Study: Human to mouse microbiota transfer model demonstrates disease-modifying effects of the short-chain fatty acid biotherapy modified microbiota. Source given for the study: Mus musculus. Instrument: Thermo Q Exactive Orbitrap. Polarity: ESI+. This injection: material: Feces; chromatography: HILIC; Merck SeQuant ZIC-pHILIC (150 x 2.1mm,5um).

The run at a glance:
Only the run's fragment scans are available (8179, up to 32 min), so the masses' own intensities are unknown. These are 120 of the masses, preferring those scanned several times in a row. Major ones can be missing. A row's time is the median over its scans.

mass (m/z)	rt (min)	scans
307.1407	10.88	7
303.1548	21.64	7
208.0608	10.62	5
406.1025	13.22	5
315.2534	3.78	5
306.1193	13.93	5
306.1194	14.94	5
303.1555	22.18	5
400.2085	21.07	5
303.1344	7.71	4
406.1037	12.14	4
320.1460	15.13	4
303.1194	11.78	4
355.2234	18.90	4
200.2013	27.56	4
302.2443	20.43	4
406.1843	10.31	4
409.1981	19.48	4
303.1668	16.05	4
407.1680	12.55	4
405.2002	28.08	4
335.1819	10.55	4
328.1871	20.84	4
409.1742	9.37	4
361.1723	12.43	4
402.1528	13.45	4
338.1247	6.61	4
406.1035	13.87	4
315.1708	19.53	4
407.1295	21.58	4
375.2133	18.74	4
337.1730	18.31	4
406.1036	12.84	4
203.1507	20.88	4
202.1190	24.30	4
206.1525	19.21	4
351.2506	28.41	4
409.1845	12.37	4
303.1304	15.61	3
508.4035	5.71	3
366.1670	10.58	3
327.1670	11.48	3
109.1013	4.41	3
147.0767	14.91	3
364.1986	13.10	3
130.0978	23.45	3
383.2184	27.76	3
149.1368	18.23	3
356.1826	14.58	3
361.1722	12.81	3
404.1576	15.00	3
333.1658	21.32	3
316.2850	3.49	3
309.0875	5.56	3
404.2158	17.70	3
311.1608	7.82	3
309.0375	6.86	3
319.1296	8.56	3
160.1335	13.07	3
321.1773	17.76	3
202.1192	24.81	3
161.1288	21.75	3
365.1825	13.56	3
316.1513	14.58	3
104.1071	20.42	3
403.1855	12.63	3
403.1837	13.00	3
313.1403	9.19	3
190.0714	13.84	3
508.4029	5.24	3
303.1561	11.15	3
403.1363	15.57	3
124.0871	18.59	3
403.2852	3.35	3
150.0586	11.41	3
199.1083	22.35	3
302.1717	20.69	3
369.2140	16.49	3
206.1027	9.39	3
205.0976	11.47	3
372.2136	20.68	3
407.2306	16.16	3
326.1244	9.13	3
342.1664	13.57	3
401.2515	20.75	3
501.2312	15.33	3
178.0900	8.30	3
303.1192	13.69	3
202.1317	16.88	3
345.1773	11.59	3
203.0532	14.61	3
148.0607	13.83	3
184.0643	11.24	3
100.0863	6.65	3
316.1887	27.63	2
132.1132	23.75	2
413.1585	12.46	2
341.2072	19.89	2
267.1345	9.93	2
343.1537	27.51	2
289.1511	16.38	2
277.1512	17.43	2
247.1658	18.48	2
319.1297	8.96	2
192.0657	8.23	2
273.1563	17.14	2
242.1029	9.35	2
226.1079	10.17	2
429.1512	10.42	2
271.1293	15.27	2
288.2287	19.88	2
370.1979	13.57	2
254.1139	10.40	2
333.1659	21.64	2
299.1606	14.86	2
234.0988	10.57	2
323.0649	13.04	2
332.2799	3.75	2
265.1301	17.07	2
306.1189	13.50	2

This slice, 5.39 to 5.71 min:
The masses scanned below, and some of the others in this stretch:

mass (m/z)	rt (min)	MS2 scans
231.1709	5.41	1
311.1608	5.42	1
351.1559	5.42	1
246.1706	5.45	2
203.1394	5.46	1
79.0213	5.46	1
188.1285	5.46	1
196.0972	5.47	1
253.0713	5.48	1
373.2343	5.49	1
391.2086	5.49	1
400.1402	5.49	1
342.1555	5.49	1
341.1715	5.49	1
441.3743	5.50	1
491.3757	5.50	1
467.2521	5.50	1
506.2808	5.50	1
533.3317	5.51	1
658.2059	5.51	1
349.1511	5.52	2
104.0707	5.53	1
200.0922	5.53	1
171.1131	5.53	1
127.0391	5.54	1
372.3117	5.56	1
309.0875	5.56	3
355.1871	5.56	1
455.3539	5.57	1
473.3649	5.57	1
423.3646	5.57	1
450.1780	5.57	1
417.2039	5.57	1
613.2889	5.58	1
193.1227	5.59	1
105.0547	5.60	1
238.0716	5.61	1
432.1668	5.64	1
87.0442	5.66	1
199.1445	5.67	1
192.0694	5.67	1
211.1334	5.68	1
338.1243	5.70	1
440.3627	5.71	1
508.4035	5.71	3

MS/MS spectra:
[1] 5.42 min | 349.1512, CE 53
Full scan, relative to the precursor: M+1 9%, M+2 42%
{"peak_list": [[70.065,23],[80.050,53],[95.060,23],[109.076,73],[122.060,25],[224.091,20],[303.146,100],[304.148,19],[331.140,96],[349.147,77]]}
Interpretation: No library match. Ranked ion formulas (unconfirmed): C16H21N4O5+ 0.88. If right, neutral C16H20N4O5, [M+H]+. Assuming C16H21N4O5+: fragments: 331.140 C16H19N4O4+, 303.146 C15H19N4O3+, 122.060 C7H8NO+, 109.076 C6H9N2+, 95.060 C5H7N2+, 80.050 C5H6N+, 70.065 C4H8N+. Neutral losses: H2O to 331.140, CH2O2 to 303.146.

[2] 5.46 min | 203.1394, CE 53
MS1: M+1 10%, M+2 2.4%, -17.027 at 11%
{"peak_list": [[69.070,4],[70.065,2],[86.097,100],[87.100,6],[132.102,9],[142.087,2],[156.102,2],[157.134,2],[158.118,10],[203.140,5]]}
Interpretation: Likely formula C9H18N2O3 ([M+H]+, ion C9H19N2O3+). Likely class: Carboxylic acids and derivatives.
Ranked candidates for C9H18N2O3 [M+H]+: Ala-Ile, CCC(C)C(NC(=O)C(C)N)C(=O)O 0.23; Ala-Leu, CC(C)CC(NC(=O)C(C)N)C(=O)O 0.04; not listed 0.73
Peak formulas, by exact mass: 69.070 C5H9+; 86.097 C5H12N+; 132.102 C6H14NO2+ (loss of C3H5NO); 158.118 C8H16NO2+ (loss of CH3NO); 203.140 C9H19N2O3+ precursor

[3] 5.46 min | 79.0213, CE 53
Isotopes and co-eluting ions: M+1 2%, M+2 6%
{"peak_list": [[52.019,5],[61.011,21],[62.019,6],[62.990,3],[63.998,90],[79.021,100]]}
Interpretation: [M+H]+ of C2H6OS: Dimethyl sulfoxide, C[S+](C)[O-].
Ranked candidates for C2H6OS [M+H]+: Dimethyl sulfoxide, C[S+](C)[O-] 0.90; not listed 0.10
Peak formulas, by exact mass: 61.011 C2H5S+ (loss of H2O); 79.021 C2H7OS+ precursor

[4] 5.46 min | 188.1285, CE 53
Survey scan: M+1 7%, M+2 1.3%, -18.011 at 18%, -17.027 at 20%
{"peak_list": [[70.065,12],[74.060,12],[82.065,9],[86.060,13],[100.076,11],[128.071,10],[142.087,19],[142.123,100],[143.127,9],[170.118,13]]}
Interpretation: [M+H]+ of C9H17NO3; a weak lead is 4-methyl-2-(2-oxopropylamino)pentanoic acid, CC(=O)CNC(CC(C)C)C(=O)O or something close to it.
Peak formulas, by exact mass: 70.065 C4H8N+; 74.060 C3H8NO+; 82.065 C5H8N+; 86.060 C4H8NO+; 100.076 C5H10NO+ (loss of C4H8O2); 128.071 C6H10NO2+ (loss of C3H8O); 142.087 C7H12NO2+ (loss of C2H6O); 142.123 C8H16NO+ (loss of CH2O2); 170.118 C9H16NO2+ (loss of H2O)

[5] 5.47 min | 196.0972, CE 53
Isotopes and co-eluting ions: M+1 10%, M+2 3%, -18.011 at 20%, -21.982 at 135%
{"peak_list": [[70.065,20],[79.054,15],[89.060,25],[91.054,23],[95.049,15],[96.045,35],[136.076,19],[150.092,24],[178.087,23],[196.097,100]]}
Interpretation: Ion formula probably C10H14NO3+.
Peak formulas, by exact mass: 70.065 C4H8N+; 79.054 C6H7+; 89.060 C4H9O2+; 91.054 C7H7+; 95.049 C6H7O+; 96.045 C5H6NO+; 136.076 C8H10NO+ (loss of C2H4O2); 150.092 C9H12NO+ (loss of CH2O2); 178.087 C10H12NO2+ (loss of H2O); 196.097 C10H14NO3+ precursor

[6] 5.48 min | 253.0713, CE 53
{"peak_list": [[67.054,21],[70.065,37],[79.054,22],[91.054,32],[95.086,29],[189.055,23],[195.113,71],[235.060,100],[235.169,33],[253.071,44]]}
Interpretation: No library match. No confident formula. Neutral losses: H2O to 235.060. Low-mass fragments fit 95.086 C7H11+, 91.054 C7H7+, 79.054 C6H7+, 70.065 C4H8N+, 67.054 C5H7+. The spectrum may be mixed.

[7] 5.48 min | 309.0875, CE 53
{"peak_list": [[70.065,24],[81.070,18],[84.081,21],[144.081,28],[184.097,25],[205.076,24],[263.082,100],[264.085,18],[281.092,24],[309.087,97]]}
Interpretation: Likely formula C17H12N2O4 ([M+H]+, ion C17H13N2O4+). The spectrum may be mixed.
Ranked candidates for C17H12N2O4 [M+H]+: Flazin, O=C(O)c1cc2c([nH]c3ccccc32)c(-c2ccc(CO)o2)n1 0.17; not listed 0.83
Peak formulas, by exact mass: 205.076 C14H9N2+; 263.082 C16H11N2O2+ (loss of CH2O2); 281.092 C16H13N2O3+ (loss of CO); 309.087 C17H13N2O4+ precursor

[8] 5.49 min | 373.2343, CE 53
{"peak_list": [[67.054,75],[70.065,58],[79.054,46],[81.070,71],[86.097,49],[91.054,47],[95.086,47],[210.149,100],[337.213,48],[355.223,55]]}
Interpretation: Ion formula probably C18H33N2O6+. The call may need more than this one scan. The spectrum may be mixed.
Ranked candidates for C18H32N2O6 [M+H]+: O=C(O)CCCCC(=O)NCCCCCCNC(=O)CCCCC(=O)O 0.23; not listed 0.77
Peak formulas, by exact mass: 67.054 C5H7+; 70.065 C4H8N+; 79.054 C6H7+; 81.070 C6H9+; 86.097 C5H12N+; 91.054 C7H7+; 95.086 C7H11+; 210.149 C12H20NO2+; 337.213 C18H29N2O4+ (loss of 2 H2O); 355.223 C18H31N2O5+ (loss of H2O)

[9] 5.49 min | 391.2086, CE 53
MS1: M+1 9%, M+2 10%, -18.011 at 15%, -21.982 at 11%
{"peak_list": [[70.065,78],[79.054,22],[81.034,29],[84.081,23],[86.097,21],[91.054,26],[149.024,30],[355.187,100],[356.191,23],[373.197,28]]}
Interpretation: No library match. No confident formula. Neutral losses: H2O to 373.197, 2 H2O to 355.187. Low-mass fragments fit 91.054 C7H7+, 86.097 C5H12N+, 84.081 C5H10N+, 81.034 C5H5O+, 79.054 C6H7+, 70.065 C4H8N+.

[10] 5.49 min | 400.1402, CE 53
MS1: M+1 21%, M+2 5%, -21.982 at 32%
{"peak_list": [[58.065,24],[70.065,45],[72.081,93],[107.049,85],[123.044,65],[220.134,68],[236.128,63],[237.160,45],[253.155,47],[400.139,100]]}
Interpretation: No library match. No confident formula. Low-mass fragments fit 123.044 C7H7O2+, 107.049 C7H7O+, 72.081 C4H10N+, 70.065 C4H8N+, 58.065 C3H8N+.

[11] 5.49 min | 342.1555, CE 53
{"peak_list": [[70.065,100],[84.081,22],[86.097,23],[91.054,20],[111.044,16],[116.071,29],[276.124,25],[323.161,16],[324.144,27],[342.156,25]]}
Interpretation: Likely formula C16H23NO7 ([M+H]+, ion C16H24NO7+). The spectrum may be mixed.
Peak formulas, by exact mass: 70.065 C4H8N+; 84.081 C5H10N+; 86.097 C5H12N+; 91.054 C7H7+; 111.044 C6H7O2+; 116.071 C5H10NO2+; 276.124 C15H18NO4+; 324.144 C16H22NO6+ (loss of H2O); 342.156 C16H24NO7+ precursor

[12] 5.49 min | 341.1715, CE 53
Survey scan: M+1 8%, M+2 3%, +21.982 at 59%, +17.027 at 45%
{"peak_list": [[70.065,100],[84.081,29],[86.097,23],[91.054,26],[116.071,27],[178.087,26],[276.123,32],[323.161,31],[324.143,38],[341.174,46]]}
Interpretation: Likely formula C16H24N2O6 ([M+H]+, ion C16H25N2O6+).
Ranked candidates for C16H24N2O6 [M+H]+: Miridesap, O=C(O)C1CCCN1C(=O)CCCCC(=O)N1CCCC1C(=O)O 0.19; not listed 0.81
Peak formulas, by exact mass: 70.065 C4H8N+; 84.081 C5H10N+; 86.097 C5H12N+; 91.054 C7H7+; 116.071 C5H10NO2+; 178.087 C10H12NO2+; 276.123 C15H18NO4+; 323.161 C16H23N2O5+ (loss of H2O); 341.174 C16H25N2O6+ precursor

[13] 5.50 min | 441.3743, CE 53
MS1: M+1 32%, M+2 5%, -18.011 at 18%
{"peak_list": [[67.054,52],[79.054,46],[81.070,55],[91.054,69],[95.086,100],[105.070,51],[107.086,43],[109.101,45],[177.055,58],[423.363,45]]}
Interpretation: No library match. No confident formula. Neutral losses: H2O to 423.363. Low-mass fragments fit 109.101 C8H13+, 107.086 C8H11+, 105.070 C8H9+, 95.086 C7H11+, 91.054 C7H7+, 81.070 C6H9+, 79.054 C6H7+, 67.054 C5H7+.

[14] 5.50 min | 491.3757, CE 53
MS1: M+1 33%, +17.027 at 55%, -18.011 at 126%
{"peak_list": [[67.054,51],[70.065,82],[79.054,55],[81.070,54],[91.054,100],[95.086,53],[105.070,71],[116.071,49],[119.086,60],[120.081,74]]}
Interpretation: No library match. No confident formula. Low-mass fragments fit 120.081 C8H10N+, 119.086 C9H11+, 116.071 C5H10NO2+, 105.070 C8H9+, 95.086 C7H11+, 91.054 C7H7+, 81.070 C6H9+, 79.054 C6H7+, 70.065 C4H8N+, 67.054 C5H7+.

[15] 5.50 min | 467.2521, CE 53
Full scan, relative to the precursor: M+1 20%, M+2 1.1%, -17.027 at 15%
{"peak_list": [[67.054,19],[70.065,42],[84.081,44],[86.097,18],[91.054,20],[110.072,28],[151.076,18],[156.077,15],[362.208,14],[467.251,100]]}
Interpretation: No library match. Ranked ion formulas (unconfirmed): C22H35N4O7+ 0.09. Low-mass fragments fit 156.077 C6H10N3O2+, 151.076 C9H11O2+, 110.072 C5H8N3+, 91.054 C7H7+, 86.097 C5H12N+, 84.081 C5H10N+, 70.065 C4H8N+, 67.054 C5H7+.

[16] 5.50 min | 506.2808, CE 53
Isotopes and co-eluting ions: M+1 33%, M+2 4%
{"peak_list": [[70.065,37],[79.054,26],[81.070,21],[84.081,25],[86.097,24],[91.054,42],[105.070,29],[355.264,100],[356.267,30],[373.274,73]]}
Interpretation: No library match. No confident formula. Low-mass fragments fit 105.070 C8H9+, 91.054 C7H7+, 86.097 C5H12N+, 84.081 C5H10N+, 81.070 C6H9+, 79.054 C6H7+, 70.065 C4H8N+.

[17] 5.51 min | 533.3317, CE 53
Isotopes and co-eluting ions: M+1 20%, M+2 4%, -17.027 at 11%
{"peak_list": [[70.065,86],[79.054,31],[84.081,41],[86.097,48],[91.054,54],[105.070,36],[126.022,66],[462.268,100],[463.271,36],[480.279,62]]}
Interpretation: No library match. No confident formula. Low-mass fragments fit 105.070 C8H9+, 91.054 C7H7+, 86.097 C5H12N+, 84.081 C5H10N+, 79.054 C6H7+, 70.065 C4H8N+.

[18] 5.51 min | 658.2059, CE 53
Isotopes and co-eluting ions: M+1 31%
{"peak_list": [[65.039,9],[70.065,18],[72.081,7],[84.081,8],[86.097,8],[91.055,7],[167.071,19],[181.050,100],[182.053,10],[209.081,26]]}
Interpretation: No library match. No confident formula. Low-mass fragments fit 167.071 C9H11O3+, 91.055 C7H7+, 86.097 C5H12N+, 84.081 C5H10N+, 72.081 C4H10N+, 70.065 C4H8N+, 65.039 C5H5+.

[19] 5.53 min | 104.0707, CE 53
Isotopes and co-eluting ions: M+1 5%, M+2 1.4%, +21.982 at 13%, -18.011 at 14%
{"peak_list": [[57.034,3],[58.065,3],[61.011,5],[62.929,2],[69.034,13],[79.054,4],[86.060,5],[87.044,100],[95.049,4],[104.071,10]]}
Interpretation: Ion formula C4H10NO2+; adduct and structure open.
Peak formulas, by exact mass: 69.034 C4H5O+ (loss of H2O + NH3); 86.060 C4H8NO+ (loss of H2O); 87.044 C4H7O2+ (loss of NH3); 104.071 C4H10NO2+ precursor

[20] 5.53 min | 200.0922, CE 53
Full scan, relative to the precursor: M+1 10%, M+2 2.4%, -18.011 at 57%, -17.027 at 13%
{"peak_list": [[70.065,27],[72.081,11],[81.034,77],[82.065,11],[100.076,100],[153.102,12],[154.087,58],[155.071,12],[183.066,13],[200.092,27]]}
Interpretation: Ion formula C9H14NO4+; adduct and structure open.
Peak formulas, by exact mass: 70.065 C4H8N+; 72.081 C4H10N+; 81.034 C5H5O+; 82.065 C5H8N+; 100.076 C5H10NO+; 154.087 C8H12NO2+ (loss of CH2O2); 155.071 C8H11O3+ (loss of CH3NO); 183.066 C9H11O4+ (loss of NH3); 200.092 C9H14NO4+ precursor

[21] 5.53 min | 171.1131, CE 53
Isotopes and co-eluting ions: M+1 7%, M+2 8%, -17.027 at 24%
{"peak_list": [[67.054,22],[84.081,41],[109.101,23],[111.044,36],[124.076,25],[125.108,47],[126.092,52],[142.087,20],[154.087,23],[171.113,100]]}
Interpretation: Ion formula C8H15N2O2+; adduct and structure open.
Peak formulas, by exact mass: 67.054 C5H7+; 84.081 C5H10N+ (loss of C3H5NO2); 111.044 C6H7O2+ (loss of C2H8N2); 124.076 C7H10NO+ (loss of CH5NO); 125.108 C7H13N2+ (loss of CH2O2); 126.092 C7H12NO+ (loss of CH3NO); 142.087 C7H12NO2+ (loss of CH3N); 154.087 C8H12NO2+ (loss of NH3); 171.113 C8H15N2O2+ precursor

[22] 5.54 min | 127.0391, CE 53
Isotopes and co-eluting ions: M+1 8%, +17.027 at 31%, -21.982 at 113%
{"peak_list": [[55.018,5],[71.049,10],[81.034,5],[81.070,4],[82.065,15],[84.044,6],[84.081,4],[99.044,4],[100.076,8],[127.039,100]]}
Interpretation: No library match. No confident formula. Neutral losses: CO to 99.044, CH2O2 to 81.034. Low-mass fragments fit 99.044 C5H7O2+, 81.034 C5H5O+, 71.049 C4H7O+, 55.018 C3H3O+.

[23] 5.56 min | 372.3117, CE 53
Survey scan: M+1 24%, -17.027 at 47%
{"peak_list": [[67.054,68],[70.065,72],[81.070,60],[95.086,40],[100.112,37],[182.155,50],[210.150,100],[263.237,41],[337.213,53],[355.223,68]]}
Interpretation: Ion formula C21H42NO4+; adduct and structure open.
Peak formulas, by exact mass: 67.054 C5H7+; 81.070 C6H9+; 95.086 C7H11+; 182.155 C11H20NO+; 263.237 C18H31O+

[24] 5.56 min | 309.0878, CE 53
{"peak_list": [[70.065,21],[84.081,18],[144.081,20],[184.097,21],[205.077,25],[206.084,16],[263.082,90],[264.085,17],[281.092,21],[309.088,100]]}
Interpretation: Ion formula probably C17H13N2O4+. The spectrum may be mixed.
Ranked candidates for C17H12N2O4 [M+H]+: Flazin, O=C(O)c1cc2c([nH]c3ccccc32)c(-c2ccc(CO)o2)n1 0.47; not listed 0.53
Peak formulas, by exact mass: 205.077 C14H9N2+; 206.084 C14H10N2+•; 263.082 C16H11N2O2+ (loss of CH2O2); 281.092 C16H13N2O3+ (loss of CO); 309.088 C17H13N2O4+ precursor

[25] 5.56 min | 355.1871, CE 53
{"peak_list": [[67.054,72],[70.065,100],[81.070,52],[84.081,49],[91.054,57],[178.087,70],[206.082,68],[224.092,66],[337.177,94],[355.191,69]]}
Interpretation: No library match. Ranked ion formulas (unconfirmed): C17H27N2O6+ 0.97. If right, neutral C17H26N2O6, [M+H]+. Assuming C17H27N2O6+: fragments: 337.177 C17H25N2O5+, 224.092 C11H14NO4+, 206.082 C11H12NO3+, 178.087 C10H12NO2+, 91.054 C7H7+, 84.081 C5H10N+, 81.070 C6H9+, 70.065 C4H8N+, 67.054 C5H7+. Neutral losses: H2O to 337.177. The spectrum may be mixed.

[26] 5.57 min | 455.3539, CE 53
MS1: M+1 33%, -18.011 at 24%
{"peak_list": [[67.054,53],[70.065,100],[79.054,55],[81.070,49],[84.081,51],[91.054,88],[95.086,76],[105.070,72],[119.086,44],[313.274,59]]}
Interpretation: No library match. No confident formula. Low-mass fragments fit 119.086 C9H11+, 105.070 C8H9+, 95.086 C7H11+, 91.054 C7H7+, 84.081 C5H10N+, 81.070 C6H9+, 79.054 C6H7+, 70.065 C4H8N+, 67.054 C5H7+.

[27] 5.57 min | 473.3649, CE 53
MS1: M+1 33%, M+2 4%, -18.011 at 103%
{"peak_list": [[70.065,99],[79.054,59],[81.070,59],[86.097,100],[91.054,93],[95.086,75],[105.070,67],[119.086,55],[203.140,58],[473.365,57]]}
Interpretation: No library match. Ranked ion formulas (unconfirmed): C31H45N4+ 0.09. Low-mass fragments fit 119.086 C9H11+, 105.070 C8H9+, 95.086 C7H11+, 91.054 C7H7+, 86.097 C5H12N+, 81.070 C6H9+, 79.054 C6H7+, 70.065 C4H8N+.

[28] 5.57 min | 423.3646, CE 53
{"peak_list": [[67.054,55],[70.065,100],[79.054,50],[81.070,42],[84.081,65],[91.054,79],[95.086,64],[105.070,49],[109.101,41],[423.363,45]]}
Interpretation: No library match. No confident formula. Low-mass fragments fit 109.101 C8H13+, 105.070 C8H9+, 95.086 C7H11+, 91.054 C7H7+, 84.081 C5H10N+, 81.070 C6H9+, 79.054 C6H7+, 70.065 C4H8N+, 67.054 C5H7+. The spectrum may be mixed.

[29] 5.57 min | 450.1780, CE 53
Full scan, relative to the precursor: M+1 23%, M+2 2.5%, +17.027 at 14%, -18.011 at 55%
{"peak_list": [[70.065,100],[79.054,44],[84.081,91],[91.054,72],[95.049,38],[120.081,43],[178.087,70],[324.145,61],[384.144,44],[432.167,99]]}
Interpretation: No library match. Ranked ion formulas (unconfirmed): C22H28NO9+ 0.42. Neutral losses: H2O to 432.167. Low-mass fragments fit 120.081 C8H10N+, 95.049 C6H7O+, 91.054 C7H7+, 84.081 C5H10N+, 79.054 C6H7+, 70.065 C4H8N+.

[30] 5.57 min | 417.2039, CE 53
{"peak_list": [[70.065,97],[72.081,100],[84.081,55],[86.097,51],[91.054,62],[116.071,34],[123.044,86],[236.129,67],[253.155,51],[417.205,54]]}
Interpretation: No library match. Ranked ion formulas (unconfirmed): C22H29N2O6+ 0.15. Low-mass fragments fit 123.044 C7H7O2+, 116.071 C5H10NO2+, 91.054 C7H7+, 86.097 C5H12N+, 84.081 C5H10N+, 72.081 C4H10N+, 70.065 C4H8N+. The spectrum may be mixed.

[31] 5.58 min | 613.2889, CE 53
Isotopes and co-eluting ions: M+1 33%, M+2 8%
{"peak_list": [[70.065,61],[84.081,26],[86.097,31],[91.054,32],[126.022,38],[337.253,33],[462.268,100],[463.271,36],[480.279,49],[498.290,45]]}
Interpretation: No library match. Ranked ion formulas (unconfirmed): C32H45N4O4S2+ 0.17. Low-mass fragments fit 91.054 C7H7+, 86.097 C5H12N+, 84.081 C5H10N+, 70.065 C4H8N+.

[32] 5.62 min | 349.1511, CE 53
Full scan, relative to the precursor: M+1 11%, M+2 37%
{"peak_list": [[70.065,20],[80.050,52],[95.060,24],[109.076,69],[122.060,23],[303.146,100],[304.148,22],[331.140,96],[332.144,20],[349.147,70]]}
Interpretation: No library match. Ranked ion formulas (unconfirmed): C16H21N4O5+ 0.86. If right, neutral C16H20N4O5, [M+H]+. Assuming C16H21N4O5+: fragment formulas: 331.140 C16H19N4O4+, 303.146 C15H19N4O3+, 122.060 C7H8NO+, 109.076 C6H9N2+, 95.060 C5H7N2+, 80.050 C5H6N+, 70.065 C4H8N+. Neutral losses: H2O to 331.140, CH2O2 to 303.146.

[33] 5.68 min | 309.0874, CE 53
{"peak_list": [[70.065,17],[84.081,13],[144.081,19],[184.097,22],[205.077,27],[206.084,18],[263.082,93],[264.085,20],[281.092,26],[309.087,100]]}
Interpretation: Likely formula C17H12N2O4 ([M+H]+, ion C17H13N2O4+).
Ranked candidates for C17H12N2O4 [M+H]+: Flazin, O=C(O)c1cc2c([nH]c3ccccc32)c(-c2ccc(CO)o2)n1 0.16; not listed 0.84
Peak formulas, by exact mass: 205.077 C14H9N2+; 206.084 C14H10N2+•; 263.082 C16H11N2O2+ (loss of CH2O2); 281.092 C16H13N2O3+ (loss of CO); 309.087 C17H13N2O4+ precursor

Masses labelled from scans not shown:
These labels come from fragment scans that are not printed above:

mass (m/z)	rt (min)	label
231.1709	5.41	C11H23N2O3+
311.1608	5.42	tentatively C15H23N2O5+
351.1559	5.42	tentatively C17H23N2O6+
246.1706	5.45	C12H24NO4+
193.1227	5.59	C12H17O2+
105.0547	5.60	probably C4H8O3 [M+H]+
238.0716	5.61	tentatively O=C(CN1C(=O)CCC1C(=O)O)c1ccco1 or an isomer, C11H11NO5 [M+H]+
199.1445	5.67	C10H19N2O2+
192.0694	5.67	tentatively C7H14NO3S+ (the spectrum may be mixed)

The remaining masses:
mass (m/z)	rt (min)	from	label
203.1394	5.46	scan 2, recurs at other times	probably C9H18N2O3 [M+H]+ (perhaps background, or a peak's tail)
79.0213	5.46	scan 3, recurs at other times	Dimethyl sulfoxide, C2H6OS [M+H]+, usually a lab contaminant (perhaps background, or a peak's tail)
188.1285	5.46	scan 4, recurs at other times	tentatively 4-methyl-2-(2-oxopropylamino)pentanoic acid or an isomer, C9H17NO3 [M+H]+ (perhaps background, or a peak's tail)
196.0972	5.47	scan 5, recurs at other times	tentatively C10H14NO3+ (perhaps background, or a peak's tail)
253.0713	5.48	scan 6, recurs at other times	not assigned (perhaps background, or a peak's tail)
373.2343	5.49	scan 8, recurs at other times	tentatively C18H33N2O6+ (the spectrum may be mixed) (perhaps background, or a peak's tail)
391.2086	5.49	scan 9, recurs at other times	not assigned (perhaps background, or a peak's tail)
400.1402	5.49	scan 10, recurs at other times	not assigned (perhaps background, or a peak's tail)
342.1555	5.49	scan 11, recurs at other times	probably C16H23NO7 [M+H]+ (the spectrum may be mixed) (perhaps background, or a peak's tail)
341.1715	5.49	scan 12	probably C16H24N2O6 [M+H]+
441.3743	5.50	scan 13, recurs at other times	not assigned (perhaps background, or a peak's tail)
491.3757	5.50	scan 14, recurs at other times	not assigned (perhaps background, or a peak's tail)
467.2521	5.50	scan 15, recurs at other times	not assigned (perhaps background, or a peak's tail)
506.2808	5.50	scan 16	not assigned
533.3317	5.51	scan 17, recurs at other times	not assigned (perhaps background, or a peak's tail)
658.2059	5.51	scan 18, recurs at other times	not assigned (perhaps background, or a peak's tail)
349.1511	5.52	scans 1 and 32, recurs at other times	not assigned (perhaps background, or a peak's tail)
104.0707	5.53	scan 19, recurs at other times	C4H10NO2+ (perhaps background, or a peak's tail)
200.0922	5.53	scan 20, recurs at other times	C9H14NO4+ (perhaps background, or a peak's tail)
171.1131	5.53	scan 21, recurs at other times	C8H15N2O2+ (perhaps background, or a peak's tail)
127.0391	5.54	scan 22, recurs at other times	not assigned (perhaps background, or a peak's tail)
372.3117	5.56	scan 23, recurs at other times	C21H42NO4+ (perhaps background, or a peak's tail)
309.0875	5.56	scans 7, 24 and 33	probably C17H12N2O4 [M+H]+ (the spectrum may be mixed)
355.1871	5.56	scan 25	not assigned
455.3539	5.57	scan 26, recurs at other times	not assigned (perhaps background, or a peak's tail)
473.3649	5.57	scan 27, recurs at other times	not assigned (perhaps background, or a peak's tail)
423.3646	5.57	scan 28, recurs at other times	not assigned (perhaps background, or a peak's tail)
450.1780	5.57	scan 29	not assigned
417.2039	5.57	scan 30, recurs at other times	not assigned (perhaps background, or a peak's tail)
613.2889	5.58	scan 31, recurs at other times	not assigned (perhaps background, or a peak's tail)
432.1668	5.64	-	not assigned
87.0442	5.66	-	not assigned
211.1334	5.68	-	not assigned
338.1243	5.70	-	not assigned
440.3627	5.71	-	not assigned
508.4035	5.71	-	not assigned